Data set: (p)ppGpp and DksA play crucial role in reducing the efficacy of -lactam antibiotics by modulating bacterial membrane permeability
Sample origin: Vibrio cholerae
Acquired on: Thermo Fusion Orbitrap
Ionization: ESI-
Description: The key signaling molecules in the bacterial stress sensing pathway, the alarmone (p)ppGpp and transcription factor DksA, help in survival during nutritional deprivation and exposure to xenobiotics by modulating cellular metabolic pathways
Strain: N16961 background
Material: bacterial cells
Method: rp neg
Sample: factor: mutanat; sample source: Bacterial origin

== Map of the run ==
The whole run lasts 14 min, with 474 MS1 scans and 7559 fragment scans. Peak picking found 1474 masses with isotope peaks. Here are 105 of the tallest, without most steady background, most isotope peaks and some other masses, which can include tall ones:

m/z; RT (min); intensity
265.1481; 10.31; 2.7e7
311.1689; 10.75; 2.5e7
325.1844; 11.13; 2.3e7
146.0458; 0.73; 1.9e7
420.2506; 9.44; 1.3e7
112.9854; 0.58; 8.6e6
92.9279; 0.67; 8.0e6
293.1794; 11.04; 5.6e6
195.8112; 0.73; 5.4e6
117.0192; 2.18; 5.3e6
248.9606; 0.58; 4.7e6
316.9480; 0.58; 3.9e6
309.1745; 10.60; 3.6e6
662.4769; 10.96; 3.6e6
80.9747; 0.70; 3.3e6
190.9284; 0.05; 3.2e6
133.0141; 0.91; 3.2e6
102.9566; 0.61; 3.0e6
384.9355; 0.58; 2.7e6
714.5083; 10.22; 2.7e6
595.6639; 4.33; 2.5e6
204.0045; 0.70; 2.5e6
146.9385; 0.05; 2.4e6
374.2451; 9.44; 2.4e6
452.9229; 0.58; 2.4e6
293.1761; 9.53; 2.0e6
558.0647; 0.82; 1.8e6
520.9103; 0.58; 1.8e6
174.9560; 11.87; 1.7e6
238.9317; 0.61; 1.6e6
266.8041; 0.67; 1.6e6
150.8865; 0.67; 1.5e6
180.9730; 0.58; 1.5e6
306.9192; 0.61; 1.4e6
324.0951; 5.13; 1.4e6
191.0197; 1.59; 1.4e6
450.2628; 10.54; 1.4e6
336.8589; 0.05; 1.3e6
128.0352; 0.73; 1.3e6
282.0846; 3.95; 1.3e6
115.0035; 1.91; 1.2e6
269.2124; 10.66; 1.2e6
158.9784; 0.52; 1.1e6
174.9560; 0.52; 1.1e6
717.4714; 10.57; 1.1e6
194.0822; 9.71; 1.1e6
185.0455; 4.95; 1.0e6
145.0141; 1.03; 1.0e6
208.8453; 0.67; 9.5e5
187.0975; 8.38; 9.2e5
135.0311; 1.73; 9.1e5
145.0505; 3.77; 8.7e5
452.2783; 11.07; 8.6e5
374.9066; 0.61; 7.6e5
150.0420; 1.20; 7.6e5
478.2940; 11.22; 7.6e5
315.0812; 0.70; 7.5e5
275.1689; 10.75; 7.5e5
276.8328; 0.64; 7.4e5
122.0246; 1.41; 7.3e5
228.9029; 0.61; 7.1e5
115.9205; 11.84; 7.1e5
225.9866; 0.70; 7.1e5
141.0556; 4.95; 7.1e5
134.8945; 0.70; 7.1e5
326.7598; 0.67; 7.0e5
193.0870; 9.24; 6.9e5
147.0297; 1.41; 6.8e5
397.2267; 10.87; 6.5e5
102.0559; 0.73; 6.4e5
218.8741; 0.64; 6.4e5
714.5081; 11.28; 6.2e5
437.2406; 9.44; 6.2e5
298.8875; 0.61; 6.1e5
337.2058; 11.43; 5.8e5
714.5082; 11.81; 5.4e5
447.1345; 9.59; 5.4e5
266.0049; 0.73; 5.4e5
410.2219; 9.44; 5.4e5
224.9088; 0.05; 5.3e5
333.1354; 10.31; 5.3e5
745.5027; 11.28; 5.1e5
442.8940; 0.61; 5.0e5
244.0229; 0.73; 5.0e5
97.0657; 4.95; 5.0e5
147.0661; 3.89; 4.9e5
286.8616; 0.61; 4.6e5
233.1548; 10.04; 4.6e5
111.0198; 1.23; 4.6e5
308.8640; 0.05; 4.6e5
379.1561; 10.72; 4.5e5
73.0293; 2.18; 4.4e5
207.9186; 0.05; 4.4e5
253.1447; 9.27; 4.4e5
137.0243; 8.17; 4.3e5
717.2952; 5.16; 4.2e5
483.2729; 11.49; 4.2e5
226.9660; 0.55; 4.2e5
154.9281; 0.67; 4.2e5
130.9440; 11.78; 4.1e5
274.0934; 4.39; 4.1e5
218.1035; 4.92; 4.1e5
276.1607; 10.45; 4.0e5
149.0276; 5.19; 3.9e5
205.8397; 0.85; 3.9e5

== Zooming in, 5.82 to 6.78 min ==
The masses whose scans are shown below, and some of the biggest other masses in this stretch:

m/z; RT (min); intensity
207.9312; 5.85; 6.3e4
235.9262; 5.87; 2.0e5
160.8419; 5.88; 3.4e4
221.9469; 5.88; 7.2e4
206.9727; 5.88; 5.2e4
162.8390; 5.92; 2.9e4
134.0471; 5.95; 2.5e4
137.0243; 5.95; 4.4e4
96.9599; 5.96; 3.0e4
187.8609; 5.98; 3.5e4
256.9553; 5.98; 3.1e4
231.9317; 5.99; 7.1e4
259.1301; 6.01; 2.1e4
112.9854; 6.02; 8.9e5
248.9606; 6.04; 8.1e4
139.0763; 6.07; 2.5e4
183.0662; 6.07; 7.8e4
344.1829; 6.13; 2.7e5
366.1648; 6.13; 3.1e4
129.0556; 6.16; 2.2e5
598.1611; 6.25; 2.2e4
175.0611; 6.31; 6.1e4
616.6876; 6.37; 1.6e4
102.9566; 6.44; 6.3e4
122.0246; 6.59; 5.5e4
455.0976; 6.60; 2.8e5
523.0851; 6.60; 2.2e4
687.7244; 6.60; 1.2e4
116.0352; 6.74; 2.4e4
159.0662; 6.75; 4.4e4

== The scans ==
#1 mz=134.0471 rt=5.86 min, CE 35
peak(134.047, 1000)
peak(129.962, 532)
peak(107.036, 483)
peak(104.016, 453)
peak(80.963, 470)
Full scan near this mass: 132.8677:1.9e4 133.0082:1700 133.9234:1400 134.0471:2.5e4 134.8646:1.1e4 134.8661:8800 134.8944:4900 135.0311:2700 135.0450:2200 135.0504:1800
Best ion formula, uncertain: C5H4N5-. This scan alone may not settle the call.

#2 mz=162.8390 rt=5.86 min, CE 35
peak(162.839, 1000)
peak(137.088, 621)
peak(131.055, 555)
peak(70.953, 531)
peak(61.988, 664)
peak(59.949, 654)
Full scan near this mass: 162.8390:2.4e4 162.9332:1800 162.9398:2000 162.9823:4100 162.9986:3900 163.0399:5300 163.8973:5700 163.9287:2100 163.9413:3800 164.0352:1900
Likely inorganic or metal-containing ion.

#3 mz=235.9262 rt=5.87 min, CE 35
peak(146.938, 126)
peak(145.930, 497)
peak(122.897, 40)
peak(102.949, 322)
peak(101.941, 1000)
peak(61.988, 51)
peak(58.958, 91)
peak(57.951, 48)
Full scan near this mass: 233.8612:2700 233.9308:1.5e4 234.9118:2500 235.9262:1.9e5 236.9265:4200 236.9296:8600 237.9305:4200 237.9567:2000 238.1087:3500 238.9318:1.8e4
Likely inorganic or metal-containing ion.

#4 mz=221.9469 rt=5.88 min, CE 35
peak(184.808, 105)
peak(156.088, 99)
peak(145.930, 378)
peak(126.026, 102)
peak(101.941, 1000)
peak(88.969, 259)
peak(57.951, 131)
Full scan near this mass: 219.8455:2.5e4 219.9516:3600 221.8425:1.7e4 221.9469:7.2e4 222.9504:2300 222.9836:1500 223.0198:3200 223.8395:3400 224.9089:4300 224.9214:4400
Likely inorganic or metal-containing ion.

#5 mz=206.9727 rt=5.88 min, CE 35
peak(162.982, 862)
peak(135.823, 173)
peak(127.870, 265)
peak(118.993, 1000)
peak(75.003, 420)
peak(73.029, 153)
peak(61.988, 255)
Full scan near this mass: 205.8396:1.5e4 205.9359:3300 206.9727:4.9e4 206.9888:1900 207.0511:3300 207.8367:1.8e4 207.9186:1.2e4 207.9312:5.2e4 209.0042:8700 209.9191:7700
Likely inorganic or metal-containing ion. This scan alone may not settle the call.

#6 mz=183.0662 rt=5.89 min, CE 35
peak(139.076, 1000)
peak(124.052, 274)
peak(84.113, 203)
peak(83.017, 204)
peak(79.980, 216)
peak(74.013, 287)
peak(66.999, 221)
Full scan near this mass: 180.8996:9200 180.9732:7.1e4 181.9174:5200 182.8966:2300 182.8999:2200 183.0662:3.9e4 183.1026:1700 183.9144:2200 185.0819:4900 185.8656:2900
Likely formula C9H12O4 ([M-H]-, ion C9H11O4-).
Ranked candidates for C9H12O4 [M-H]-: CC1=CCC(C(=O)O)C(C(=O)O)C1 0.09; 1-methylcyclohex-2-ene-1,2-dicarboxylic acid, CC1(C(=O)O)CCCC=C1C(=O)O 0.04; none of these 0.87
Peak assignments: 124.052 = C7H8O2-•; 139.076 = C8H11O2- (CO2 lost)

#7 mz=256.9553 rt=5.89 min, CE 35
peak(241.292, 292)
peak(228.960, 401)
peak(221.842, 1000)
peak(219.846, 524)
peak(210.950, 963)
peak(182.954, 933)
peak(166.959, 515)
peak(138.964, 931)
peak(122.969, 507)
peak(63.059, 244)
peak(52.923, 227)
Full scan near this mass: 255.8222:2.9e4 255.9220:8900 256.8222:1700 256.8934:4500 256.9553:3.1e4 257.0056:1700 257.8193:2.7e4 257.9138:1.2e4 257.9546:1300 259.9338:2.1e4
Likely inorganic or metal-containing ion.

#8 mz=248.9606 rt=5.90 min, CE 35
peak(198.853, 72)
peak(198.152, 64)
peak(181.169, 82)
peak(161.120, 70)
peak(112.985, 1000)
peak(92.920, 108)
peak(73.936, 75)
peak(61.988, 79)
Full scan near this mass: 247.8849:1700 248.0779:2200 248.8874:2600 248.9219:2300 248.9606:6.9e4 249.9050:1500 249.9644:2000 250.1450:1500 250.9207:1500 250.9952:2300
Likely inorganic or metal-containing ion.

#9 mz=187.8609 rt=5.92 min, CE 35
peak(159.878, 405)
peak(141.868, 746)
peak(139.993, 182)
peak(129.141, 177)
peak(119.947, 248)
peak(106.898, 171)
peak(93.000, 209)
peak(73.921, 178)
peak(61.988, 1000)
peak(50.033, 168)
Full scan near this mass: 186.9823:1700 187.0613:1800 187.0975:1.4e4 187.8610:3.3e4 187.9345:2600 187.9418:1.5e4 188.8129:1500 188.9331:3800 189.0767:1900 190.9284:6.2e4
Likely inorganic or metal-containing ion. This scan alone may not settle the call.

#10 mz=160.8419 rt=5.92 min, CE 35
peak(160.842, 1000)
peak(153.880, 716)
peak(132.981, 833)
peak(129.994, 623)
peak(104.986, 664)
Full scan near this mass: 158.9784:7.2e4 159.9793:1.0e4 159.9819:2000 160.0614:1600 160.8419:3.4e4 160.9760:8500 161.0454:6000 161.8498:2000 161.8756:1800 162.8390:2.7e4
Likely inorganic or metal-containing ion. This scan alone may not settle the call.

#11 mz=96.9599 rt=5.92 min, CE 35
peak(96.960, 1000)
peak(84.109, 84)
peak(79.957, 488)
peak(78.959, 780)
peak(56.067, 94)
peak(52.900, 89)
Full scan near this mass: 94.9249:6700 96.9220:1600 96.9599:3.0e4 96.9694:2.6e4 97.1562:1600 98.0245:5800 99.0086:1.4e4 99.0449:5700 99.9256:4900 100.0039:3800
Likely inorganic or metal-containing ion. This scan alone may not settle the call.

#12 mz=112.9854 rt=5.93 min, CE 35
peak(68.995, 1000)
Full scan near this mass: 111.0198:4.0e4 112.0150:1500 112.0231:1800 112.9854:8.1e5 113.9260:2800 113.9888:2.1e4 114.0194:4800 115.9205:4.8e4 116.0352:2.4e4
Tentatively Trifluoroacetic acid, O=C(O)C(F)(F)F (C2HF3O2, [M-H]-).
Ranked candidates for C2HF3O2 [M-H]-: Trifluoroacetic acid, O=C(O)C(F)(F)F 0.51; none of these 0.49
Peak assignments: 68.995 = CF3- (CO2 lost)

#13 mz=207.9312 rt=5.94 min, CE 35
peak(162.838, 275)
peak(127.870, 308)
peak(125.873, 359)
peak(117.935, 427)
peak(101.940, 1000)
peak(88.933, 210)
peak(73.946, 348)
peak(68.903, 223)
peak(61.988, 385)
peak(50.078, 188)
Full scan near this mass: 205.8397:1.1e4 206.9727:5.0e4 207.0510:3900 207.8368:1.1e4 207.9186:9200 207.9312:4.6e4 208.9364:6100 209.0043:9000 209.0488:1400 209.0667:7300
Likely inorganic or metal-containing ion.

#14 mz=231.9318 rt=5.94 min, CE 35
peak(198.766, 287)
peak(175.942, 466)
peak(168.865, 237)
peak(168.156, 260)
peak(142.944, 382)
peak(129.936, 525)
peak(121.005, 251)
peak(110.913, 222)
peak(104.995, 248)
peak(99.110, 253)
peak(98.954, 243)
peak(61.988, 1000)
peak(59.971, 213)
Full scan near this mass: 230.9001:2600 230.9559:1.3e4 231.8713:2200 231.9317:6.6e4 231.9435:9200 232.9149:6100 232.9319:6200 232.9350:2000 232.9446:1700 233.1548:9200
Likely inorganic or metal-containing ion. This scan alone may not settle the call.

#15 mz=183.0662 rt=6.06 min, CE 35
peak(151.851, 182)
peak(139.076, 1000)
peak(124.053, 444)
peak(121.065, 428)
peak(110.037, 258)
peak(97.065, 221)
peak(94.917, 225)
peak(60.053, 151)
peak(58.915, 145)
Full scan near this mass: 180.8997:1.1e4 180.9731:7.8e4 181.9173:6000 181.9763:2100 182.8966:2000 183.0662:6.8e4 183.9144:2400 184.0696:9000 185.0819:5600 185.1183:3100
Likely formula C9H12O4 ([M-H]-, ion C9H11O4-).
Peak assignments: 97.065 = C6H9O- (C3H2O3 lost); 110.037 = C6H6O2-•; 121.065 = C8H9O- (CH2O3 lost); 124.053 = C7H8O2-•; 139.076 = C8H11O2- (CO2 lost)

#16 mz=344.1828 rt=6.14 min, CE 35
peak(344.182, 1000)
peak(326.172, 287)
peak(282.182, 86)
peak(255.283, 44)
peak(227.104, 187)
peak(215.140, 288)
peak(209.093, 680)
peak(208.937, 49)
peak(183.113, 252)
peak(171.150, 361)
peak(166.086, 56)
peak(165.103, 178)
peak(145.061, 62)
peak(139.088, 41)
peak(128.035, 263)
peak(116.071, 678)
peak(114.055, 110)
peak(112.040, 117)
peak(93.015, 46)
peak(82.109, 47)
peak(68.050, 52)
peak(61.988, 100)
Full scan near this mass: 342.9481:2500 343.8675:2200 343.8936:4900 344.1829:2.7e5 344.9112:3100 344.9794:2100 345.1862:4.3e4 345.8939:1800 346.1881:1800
Composition C15H26N3O6-; not identified further. Likely class: Carboxylic acids and derivatives.
Peak assignments: 68.050 = C4H6N-; 112.040 = C5H6NO2-; 114.055 = C5H8NO2-; 116.071 = C5H10NO2-; 128.035 = C5H6NO3-; 139.088 = C7H11N2O-; 145.061 = C5H9N2O3-; 165.103 = C9H13N2O-; 166.086 = C9H12NO2-; 171.150 = C9H19N2O-; 183.113 = C9H15N2O2-; 209.093 = C10H13N2O3-; 215.140 = C10H19N2O3-; 227.104 = C10H15N2O4-; 282.182 = C14H24N3O3- (CH2O3 lost); 326.172 = C15H24N3O5- (H2O lost); 344.182 = precursor

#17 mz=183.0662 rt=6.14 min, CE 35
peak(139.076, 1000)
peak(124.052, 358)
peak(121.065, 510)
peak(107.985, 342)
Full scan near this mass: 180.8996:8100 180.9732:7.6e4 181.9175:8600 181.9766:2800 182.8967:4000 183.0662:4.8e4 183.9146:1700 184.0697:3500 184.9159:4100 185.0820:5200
Likely formula C9H12O4 ([M-H]-, ion C9H11O4-).
Peak assignments: 121.065 = C8H9O- (CH2O3 lost); 124.052 = C7H8O2-•; 139.076 = C8H11O2- (CO2 lost)

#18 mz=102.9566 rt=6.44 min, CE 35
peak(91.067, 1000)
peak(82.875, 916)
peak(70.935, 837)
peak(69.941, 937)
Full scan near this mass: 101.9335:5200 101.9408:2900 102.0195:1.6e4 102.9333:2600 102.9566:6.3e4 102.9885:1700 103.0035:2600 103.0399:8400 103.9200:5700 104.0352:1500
Likely inorganic or metal-containing ion.

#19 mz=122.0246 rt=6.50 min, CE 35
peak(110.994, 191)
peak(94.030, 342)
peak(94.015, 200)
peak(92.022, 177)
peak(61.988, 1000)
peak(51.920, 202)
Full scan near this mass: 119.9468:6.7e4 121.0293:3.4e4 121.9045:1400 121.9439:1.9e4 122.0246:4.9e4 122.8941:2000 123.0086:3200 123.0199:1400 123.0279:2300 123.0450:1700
Best ion formula, uncertain: C6H4NO2-. Some main peaks are unassigned, so the spectrum may be mixed.

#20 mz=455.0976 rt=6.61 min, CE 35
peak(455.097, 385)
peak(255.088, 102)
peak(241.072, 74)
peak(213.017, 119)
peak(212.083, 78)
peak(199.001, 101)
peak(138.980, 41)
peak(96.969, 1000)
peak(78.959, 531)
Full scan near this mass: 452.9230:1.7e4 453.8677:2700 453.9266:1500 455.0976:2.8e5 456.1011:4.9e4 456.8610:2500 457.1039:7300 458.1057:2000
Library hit: flavin mononucleotide; C17H21N4O9P; [M-H]-; Cc1cc2nc3c(O)nc(=O)nc-3n(CC(O)C(O)C(O)COP(=O)(O)O)c2cc1C. Stereochemistry is not determined. (Flavin nucleotides).
Peak assignments: 78.959 = O3P- metaphosphate; 96.969 = H2O4P- dihydrogen phosphate; 138.980 = C2H4O5P-; 199.001 = C4H8O7P-; 212.083 = C12H10N3O-; 213.017 = C5H10O7P-; 241.072 = C12H9N4O2-; 255.088 = C13H11N4O2-; 455.097 = precursor

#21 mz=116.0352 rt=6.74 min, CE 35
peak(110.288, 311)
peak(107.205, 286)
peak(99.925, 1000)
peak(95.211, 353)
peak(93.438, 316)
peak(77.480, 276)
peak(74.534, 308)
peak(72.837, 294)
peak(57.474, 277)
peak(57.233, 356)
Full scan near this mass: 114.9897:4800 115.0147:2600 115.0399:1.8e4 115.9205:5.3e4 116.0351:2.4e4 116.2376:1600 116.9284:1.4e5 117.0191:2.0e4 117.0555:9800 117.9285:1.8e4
Best ion formula, uncertain: C4H6NO3-. This scan alone may not settle the call. Some main peaks are unassigned, so the spectrum may be mixed. The spectrum may be mixed.

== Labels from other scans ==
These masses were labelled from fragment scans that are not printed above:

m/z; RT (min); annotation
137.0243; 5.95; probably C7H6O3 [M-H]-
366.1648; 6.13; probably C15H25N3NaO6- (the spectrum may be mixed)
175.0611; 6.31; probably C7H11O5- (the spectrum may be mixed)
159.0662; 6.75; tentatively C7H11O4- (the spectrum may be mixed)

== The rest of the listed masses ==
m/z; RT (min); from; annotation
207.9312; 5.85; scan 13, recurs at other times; probably an inorganic or metal-containing ion (perhaps background, or a peak's tail)
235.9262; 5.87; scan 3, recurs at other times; probably an inorganic or metal-containing ion (perhaps background, or a peak's tail)
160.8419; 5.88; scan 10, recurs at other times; probably an inorganic or metal-containing ion (perhaps background, or a peak's tail)
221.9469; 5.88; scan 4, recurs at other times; probably an inorganic or metal-containing ion (perhaps background, or a peak's tail)
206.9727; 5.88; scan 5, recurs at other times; probably an inorganic or metal-containing ion (perhaps background, or a peak's tail)
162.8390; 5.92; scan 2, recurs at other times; probably an inorganic or metal-containing ion (perhaps background, or a peak's tail)
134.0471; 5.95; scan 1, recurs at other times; tentatively C5H4N5- (perhaps background, or a peak's tail)
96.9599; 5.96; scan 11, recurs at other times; probably an inorganic or metal-containing ion (perhaps background, or a peak's tail)
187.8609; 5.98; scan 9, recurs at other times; probably an inorganic or metal-containing ion (perhaps background, or a peak's tail)
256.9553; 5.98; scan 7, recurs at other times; probably an inorganic or metal-containing ion (perhaps background, or a peak's tail)
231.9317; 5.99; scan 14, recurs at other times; probably an inorganic or metal-containing ion (perhaps background, or a peak's tail)
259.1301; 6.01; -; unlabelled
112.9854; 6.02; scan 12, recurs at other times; tentatively Trifluoroacetic acid, C2HF3O2 [M-H]-, usually a lab contaminant (perhaps background, or a peak's tail)
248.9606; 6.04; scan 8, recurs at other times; probably an inorganic or metal-containing ion (perhaps background, or a peak's tail)
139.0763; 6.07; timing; probably an in-source fragment of the molecule that gives 183.0662 (C9H12O4)
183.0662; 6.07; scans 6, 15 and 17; probably C9H12O4 [M-H]-
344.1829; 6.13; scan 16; C15H26N3O6-
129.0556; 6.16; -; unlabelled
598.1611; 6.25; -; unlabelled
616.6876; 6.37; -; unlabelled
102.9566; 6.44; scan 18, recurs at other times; probably an inorganic or metal-containing ion (perhaps background, or a peak's tail)
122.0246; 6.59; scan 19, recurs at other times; tentatively C6H4NO2- (the spectrum may be mixed) (perhaps background, or a peak's tail)
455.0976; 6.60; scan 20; putatively flavin mononucleotide, C17H21N4O9P [M-H]-
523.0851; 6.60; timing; probably [M-H+HCOONa]- of the molecule that gives 455.0976 (putatively flavin mononucleotide)
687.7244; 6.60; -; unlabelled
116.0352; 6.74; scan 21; tentatively C4H6NO3- (the spectrum may be mixed)

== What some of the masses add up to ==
- At 6.07 min, 2 masses probably come from one molecule, C9H12O4: 183.0662 [M-H]- and 139.0763 fragment.
- At 6.60 min, 2 masses probably come from one molecule, putatively flavin mononucleotide (C17H21N4O9P): 455.0976 [M-H]- and 523.0851 [M-H+HCOONa]-.